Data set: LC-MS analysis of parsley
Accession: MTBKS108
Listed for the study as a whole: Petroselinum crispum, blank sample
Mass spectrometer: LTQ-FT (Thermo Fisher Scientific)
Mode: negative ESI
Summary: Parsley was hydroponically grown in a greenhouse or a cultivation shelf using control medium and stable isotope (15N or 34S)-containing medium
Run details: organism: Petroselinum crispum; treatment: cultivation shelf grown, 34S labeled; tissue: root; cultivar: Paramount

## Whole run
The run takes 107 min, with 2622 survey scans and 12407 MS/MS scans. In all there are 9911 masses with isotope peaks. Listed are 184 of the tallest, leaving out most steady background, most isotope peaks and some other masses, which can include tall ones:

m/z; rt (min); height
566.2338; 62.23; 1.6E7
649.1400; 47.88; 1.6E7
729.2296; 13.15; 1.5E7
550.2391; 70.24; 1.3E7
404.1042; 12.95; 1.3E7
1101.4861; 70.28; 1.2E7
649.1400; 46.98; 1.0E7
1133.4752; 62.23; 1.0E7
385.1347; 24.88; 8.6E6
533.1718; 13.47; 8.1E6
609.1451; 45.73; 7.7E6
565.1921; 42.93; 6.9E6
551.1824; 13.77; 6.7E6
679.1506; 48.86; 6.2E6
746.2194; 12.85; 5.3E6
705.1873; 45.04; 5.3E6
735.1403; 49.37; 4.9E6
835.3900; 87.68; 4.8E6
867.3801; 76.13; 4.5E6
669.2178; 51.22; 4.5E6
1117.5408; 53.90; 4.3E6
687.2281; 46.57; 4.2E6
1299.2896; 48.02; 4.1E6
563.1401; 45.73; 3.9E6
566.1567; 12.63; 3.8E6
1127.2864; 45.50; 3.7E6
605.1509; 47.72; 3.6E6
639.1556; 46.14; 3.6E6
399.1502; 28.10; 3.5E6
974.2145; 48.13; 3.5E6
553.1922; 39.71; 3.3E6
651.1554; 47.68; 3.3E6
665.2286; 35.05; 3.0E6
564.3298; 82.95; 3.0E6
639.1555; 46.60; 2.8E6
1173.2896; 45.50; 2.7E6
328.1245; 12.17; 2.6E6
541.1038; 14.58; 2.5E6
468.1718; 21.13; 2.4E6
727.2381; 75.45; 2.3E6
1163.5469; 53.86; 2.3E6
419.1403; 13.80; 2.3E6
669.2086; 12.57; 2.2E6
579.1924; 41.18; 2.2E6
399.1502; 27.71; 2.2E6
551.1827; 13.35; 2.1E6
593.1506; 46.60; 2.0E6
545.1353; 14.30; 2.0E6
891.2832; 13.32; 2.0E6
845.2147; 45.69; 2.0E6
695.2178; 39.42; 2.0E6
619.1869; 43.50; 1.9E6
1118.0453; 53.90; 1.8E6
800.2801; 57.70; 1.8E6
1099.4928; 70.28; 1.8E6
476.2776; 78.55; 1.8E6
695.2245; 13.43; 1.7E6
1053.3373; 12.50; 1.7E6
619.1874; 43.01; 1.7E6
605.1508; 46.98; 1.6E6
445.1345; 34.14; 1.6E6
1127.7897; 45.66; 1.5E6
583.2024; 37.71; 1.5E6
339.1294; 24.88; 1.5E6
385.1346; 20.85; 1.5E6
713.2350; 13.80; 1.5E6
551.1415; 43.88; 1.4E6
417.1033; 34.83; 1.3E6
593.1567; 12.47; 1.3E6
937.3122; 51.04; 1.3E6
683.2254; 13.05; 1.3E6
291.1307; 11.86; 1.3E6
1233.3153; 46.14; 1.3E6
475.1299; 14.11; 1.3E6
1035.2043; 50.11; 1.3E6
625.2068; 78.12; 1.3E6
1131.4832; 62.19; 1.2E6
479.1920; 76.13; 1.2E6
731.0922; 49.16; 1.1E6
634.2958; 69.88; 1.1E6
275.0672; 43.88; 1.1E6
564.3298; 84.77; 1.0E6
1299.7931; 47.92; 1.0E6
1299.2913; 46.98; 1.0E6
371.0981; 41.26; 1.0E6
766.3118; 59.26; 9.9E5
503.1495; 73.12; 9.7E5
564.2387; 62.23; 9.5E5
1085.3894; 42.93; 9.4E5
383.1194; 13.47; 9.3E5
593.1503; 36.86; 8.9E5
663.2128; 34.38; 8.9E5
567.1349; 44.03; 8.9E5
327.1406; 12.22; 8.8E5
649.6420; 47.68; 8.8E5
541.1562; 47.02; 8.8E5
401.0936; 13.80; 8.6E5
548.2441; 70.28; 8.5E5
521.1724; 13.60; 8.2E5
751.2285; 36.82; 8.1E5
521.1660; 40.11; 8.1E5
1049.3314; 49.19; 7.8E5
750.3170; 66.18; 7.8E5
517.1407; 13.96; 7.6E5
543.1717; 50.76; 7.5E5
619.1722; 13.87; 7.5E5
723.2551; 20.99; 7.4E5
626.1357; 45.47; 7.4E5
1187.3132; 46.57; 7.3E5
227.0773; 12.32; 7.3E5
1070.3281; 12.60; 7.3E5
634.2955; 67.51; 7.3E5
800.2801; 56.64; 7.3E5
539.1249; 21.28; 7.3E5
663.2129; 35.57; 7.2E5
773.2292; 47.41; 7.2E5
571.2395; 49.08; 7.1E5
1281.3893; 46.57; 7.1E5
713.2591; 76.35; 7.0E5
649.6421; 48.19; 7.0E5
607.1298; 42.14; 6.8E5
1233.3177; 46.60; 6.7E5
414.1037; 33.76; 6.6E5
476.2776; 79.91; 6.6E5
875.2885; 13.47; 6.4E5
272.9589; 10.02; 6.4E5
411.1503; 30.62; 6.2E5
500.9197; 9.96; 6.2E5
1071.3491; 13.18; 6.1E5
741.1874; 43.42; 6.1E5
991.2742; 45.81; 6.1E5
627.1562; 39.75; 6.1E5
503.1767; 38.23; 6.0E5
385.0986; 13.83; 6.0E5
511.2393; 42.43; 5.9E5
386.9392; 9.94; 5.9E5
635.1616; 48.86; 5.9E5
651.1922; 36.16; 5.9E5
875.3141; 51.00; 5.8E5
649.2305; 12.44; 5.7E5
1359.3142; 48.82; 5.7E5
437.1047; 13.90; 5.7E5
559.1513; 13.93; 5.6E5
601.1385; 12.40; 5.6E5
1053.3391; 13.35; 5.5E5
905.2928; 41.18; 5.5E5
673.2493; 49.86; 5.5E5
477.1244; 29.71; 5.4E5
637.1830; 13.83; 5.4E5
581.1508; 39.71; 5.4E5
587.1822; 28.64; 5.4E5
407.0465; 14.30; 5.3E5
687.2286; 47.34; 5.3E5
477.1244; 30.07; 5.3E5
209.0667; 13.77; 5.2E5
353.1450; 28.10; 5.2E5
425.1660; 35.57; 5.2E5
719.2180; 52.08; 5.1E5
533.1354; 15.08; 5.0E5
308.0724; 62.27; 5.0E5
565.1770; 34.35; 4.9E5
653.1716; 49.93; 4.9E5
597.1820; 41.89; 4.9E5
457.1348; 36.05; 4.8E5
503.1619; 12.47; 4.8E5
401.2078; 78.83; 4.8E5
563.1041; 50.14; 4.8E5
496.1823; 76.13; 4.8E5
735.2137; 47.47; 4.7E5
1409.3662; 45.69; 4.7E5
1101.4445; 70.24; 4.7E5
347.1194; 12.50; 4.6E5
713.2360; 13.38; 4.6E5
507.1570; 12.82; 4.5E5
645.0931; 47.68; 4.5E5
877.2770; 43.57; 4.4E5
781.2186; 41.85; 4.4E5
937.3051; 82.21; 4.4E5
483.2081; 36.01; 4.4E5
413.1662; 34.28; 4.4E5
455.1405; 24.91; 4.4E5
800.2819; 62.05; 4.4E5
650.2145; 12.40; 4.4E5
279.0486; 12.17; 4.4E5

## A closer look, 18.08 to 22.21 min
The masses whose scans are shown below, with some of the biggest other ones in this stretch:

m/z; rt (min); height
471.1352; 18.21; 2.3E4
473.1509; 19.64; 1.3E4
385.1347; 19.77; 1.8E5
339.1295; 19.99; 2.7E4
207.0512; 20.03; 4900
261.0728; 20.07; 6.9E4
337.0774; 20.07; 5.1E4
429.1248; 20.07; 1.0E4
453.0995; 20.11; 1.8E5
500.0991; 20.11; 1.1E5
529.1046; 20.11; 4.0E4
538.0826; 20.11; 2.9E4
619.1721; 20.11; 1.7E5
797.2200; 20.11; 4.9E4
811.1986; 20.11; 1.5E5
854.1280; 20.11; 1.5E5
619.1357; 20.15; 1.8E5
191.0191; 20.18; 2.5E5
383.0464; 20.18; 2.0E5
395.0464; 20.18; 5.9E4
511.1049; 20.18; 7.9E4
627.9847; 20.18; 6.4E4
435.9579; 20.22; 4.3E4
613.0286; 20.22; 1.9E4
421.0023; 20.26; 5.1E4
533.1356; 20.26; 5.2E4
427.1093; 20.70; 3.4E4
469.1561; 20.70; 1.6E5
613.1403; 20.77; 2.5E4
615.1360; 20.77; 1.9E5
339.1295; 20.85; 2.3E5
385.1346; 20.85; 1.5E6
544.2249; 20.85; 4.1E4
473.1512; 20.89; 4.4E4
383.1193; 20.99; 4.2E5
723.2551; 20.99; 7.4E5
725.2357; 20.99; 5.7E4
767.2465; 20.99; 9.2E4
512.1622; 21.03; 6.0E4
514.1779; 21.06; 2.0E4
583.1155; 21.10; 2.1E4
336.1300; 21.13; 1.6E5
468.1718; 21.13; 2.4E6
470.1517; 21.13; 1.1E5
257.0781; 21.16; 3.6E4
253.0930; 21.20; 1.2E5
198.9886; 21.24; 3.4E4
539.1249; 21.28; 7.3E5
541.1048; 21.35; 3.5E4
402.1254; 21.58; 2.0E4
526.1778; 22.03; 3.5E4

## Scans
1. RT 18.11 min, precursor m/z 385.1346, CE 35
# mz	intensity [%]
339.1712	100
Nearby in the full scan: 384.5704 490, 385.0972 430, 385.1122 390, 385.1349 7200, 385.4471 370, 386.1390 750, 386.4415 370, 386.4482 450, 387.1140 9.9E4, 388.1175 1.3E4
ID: Ion formula probably C14H25O12-. This scan alone may not settle the call. Much of the strong signal is not assigned to this ion.

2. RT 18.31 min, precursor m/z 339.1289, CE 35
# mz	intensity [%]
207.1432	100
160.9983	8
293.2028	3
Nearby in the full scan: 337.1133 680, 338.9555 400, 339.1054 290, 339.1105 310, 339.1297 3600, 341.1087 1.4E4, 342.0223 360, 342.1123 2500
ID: Ion formula probably C13H23O10-. Another ion of the same compound would help confirm this. Much of the strong signal is not assigned to this ion.

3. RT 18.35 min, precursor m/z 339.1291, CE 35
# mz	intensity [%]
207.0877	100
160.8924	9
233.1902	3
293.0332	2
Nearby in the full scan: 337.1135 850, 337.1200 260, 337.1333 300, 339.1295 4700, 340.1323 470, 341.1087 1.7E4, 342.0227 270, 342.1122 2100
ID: Ion formula probably C13H23O10-.
Peak assignments: 207.0877 = C8H15O6- (loss of C5H8O4)

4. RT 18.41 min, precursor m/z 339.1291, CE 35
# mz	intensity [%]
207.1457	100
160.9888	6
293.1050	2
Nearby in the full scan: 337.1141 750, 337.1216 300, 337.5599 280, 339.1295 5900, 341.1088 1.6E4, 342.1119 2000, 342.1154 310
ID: Ion formula probably C13H23O10-. Another ion of the same compound would help confirm this. Much of the strong signal is not assigned to this ion.

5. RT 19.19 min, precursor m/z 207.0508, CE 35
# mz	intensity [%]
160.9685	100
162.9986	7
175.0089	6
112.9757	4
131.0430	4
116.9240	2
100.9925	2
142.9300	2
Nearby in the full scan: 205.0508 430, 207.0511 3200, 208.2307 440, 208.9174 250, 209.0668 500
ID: Ion formula C7H11O7-; adduct and structure open. This scan alone may not settle the call. Much of the strong signal is not assigned to this ion.

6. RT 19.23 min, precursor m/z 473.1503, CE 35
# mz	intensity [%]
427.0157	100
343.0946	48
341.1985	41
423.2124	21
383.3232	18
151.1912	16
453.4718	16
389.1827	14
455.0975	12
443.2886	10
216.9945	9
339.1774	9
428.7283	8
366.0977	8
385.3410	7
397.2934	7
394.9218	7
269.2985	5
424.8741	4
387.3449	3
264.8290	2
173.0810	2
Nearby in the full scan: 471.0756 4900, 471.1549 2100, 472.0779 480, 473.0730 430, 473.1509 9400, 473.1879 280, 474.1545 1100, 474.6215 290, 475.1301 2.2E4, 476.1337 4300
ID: Ion formula probably C17H29O15-. This scan alone may not settle the call. Much of the strong signal is not assigned to this ion.

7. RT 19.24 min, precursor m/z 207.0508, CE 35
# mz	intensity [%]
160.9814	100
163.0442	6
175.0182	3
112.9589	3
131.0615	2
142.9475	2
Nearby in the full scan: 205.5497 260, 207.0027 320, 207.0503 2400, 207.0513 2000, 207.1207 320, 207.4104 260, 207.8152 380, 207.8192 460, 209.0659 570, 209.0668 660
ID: Ion formula C7H11O7-; adduct and structure open. This scan alone may not settle the call. Much of the strong signal is not assigned to this ion. The spectrum may be mixed.

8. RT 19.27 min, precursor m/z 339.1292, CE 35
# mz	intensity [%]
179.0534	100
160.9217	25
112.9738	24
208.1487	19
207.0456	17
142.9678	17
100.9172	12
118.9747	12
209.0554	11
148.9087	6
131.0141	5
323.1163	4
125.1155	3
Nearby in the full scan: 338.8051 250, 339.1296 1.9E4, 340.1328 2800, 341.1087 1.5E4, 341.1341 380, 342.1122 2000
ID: Ion formula C13H23O10-; adduct and structure open. This scan alone may not settle the call. Much of the strong signal is not assigned to this ion.

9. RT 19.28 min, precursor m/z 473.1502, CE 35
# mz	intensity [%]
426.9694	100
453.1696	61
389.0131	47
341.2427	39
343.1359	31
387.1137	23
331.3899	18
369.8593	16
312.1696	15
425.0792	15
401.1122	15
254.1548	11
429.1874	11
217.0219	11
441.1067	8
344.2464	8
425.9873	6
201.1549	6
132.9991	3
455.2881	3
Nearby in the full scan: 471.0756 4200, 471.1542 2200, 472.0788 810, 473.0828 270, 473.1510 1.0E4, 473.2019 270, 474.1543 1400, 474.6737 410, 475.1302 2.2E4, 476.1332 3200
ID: Ion formula probably C17H29O15-. This scan alone may not settle the call. Much of the strong signal is not assigned to this ion.

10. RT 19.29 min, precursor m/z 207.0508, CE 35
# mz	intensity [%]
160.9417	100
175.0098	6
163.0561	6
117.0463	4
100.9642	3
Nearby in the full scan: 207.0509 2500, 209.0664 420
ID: Ion formula probably C7H11O7-. Much of the strong signal is not assigned to this ion.

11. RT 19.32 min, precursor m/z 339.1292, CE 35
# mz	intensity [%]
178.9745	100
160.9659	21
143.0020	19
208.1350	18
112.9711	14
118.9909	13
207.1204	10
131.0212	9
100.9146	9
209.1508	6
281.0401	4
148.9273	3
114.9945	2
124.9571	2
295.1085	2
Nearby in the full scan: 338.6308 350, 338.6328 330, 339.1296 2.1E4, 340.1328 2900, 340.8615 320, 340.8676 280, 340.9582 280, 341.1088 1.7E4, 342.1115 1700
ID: Ion formula C13H23O10-; adduct and structure open. This scan alone may not settle the call. Much of the strong signal is not assigned to this ion.

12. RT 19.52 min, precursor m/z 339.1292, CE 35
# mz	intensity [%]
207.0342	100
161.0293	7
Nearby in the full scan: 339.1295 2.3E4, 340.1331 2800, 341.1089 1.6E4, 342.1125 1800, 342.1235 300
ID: Ion formula C13H23O10-; adduct and structure open. This scan alone may not settle the call.

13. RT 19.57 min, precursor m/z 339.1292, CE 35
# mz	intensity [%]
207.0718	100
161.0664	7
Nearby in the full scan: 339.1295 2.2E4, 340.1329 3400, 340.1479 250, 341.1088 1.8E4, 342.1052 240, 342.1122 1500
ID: Ion formula C13H23O10-; adduct and structure open. This scan alone may not settle the call.

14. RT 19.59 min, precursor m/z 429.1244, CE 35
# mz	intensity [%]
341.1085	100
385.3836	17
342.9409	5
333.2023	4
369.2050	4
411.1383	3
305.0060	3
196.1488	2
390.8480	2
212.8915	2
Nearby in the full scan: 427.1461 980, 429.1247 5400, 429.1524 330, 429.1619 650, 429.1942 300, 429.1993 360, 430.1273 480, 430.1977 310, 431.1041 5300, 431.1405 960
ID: Tentative formulas, best first: C15H25O14-, score 0.41.

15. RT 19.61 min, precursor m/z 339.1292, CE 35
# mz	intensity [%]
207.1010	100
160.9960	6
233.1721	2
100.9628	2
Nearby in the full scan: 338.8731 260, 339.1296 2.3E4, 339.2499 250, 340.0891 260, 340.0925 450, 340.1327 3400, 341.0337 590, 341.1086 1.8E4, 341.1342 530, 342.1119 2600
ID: Ion formula C13H23O10-; adduct and structure open. This scan alone may not settle the call.

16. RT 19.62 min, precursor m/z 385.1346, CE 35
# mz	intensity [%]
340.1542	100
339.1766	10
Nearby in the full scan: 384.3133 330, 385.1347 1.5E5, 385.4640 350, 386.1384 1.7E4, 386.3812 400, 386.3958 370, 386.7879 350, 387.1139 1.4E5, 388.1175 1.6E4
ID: Ion formula probably C14H25O12-. Another ion of the same compound would help confirm this. Much of the strong signal is not assigned to this ion.

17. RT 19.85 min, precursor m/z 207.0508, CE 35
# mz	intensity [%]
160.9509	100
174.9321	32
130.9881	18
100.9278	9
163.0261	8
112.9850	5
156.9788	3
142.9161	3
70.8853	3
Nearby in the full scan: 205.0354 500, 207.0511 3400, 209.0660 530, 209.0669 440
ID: Ion formula probably C7H11O7-. This scan alone may not settle the call. Much of the strong signal is not assigned to this ion.

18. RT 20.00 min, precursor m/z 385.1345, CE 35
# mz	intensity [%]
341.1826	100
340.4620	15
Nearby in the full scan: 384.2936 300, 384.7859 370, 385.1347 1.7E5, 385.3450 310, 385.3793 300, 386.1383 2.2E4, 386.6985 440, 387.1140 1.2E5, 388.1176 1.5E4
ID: Ion formula probably C14H25O12-. This scan alone may not settle the call. Much of the strong signal is not assigned to this ion.

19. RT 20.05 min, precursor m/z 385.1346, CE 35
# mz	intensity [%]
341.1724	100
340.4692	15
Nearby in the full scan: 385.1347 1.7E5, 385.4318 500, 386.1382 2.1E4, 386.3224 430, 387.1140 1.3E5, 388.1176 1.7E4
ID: Ion formula probably C14H25O12-. This scan alone may not settle the call. Much of the strong signal is not assigned to this ion.

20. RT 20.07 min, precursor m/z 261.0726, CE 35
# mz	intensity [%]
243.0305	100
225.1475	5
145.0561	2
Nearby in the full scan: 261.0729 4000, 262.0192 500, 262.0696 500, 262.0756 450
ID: Ion formula C9H13N2O7-; adduct and structure open. This scan alone may not settle the call. Much of the strong signal is not assigned to this ion.

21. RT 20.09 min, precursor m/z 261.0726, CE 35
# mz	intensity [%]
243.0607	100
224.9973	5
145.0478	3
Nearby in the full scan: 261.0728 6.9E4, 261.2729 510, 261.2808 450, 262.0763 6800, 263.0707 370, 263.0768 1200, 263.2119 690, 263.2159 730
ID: Ion formula C9H13N2O7-; adduct and structure open. This scan alone may not settle the call.

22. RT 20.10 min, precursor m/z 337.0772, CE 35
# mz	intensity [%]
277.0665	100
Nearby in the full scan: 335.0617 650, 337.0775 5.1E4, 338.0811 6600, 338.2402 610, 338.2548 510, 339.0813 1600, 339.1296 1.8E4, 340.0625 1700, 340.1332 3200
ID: Ion formula C12H17O11-; adduct and structure open. This scan alone may not settle the call. Much of the strong signal is not assigned to this ion.

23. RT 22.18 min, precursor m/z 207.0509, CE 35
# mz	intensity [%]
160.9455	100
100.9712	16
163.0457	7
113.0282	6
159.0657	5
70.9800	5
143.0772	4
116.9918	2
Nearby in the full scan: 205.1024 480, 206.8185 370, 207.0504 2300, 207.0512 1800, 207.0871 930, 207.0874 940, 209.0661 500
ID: Ion formula probably C7H11O7-. Another ion of the same compound would help confirm this. Much of the strong signal is not assigned to this ion. The spectrum may be mixed.

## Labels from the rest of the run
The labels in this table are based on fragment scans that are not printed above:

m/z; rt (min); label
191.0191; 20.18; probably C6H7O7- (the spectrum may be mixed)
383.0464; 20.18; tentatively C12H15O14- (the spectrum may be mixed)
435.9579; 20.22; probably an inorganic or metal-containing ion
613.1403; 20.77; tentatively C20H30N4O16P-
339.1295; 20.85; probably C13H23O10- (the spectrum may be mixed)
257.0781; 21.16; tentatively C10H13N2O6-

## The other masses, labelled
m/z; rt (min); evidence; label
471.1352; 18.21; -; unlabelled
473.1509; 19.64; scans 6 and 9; tentatively C17H29O15- (the spectrum may be mixed)
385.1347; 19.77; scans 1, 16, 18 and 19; tentatively C14H25O12- (the spectrum may be mixed)
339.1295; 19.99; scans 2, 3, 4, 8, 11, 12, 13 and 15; tentatively C13H23O10- (the spectrum may be mixed)
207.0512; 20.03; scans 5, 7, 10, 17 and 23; probably C7H11O7- (the spectrum may be mixed)
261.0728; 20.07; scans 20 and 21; probably C9H13N2O7- (the spectrum may be mixed)
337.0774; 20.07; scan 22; probably C12H17O11- (the spectrum may be mixed)
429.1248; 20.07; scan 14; unlabelled
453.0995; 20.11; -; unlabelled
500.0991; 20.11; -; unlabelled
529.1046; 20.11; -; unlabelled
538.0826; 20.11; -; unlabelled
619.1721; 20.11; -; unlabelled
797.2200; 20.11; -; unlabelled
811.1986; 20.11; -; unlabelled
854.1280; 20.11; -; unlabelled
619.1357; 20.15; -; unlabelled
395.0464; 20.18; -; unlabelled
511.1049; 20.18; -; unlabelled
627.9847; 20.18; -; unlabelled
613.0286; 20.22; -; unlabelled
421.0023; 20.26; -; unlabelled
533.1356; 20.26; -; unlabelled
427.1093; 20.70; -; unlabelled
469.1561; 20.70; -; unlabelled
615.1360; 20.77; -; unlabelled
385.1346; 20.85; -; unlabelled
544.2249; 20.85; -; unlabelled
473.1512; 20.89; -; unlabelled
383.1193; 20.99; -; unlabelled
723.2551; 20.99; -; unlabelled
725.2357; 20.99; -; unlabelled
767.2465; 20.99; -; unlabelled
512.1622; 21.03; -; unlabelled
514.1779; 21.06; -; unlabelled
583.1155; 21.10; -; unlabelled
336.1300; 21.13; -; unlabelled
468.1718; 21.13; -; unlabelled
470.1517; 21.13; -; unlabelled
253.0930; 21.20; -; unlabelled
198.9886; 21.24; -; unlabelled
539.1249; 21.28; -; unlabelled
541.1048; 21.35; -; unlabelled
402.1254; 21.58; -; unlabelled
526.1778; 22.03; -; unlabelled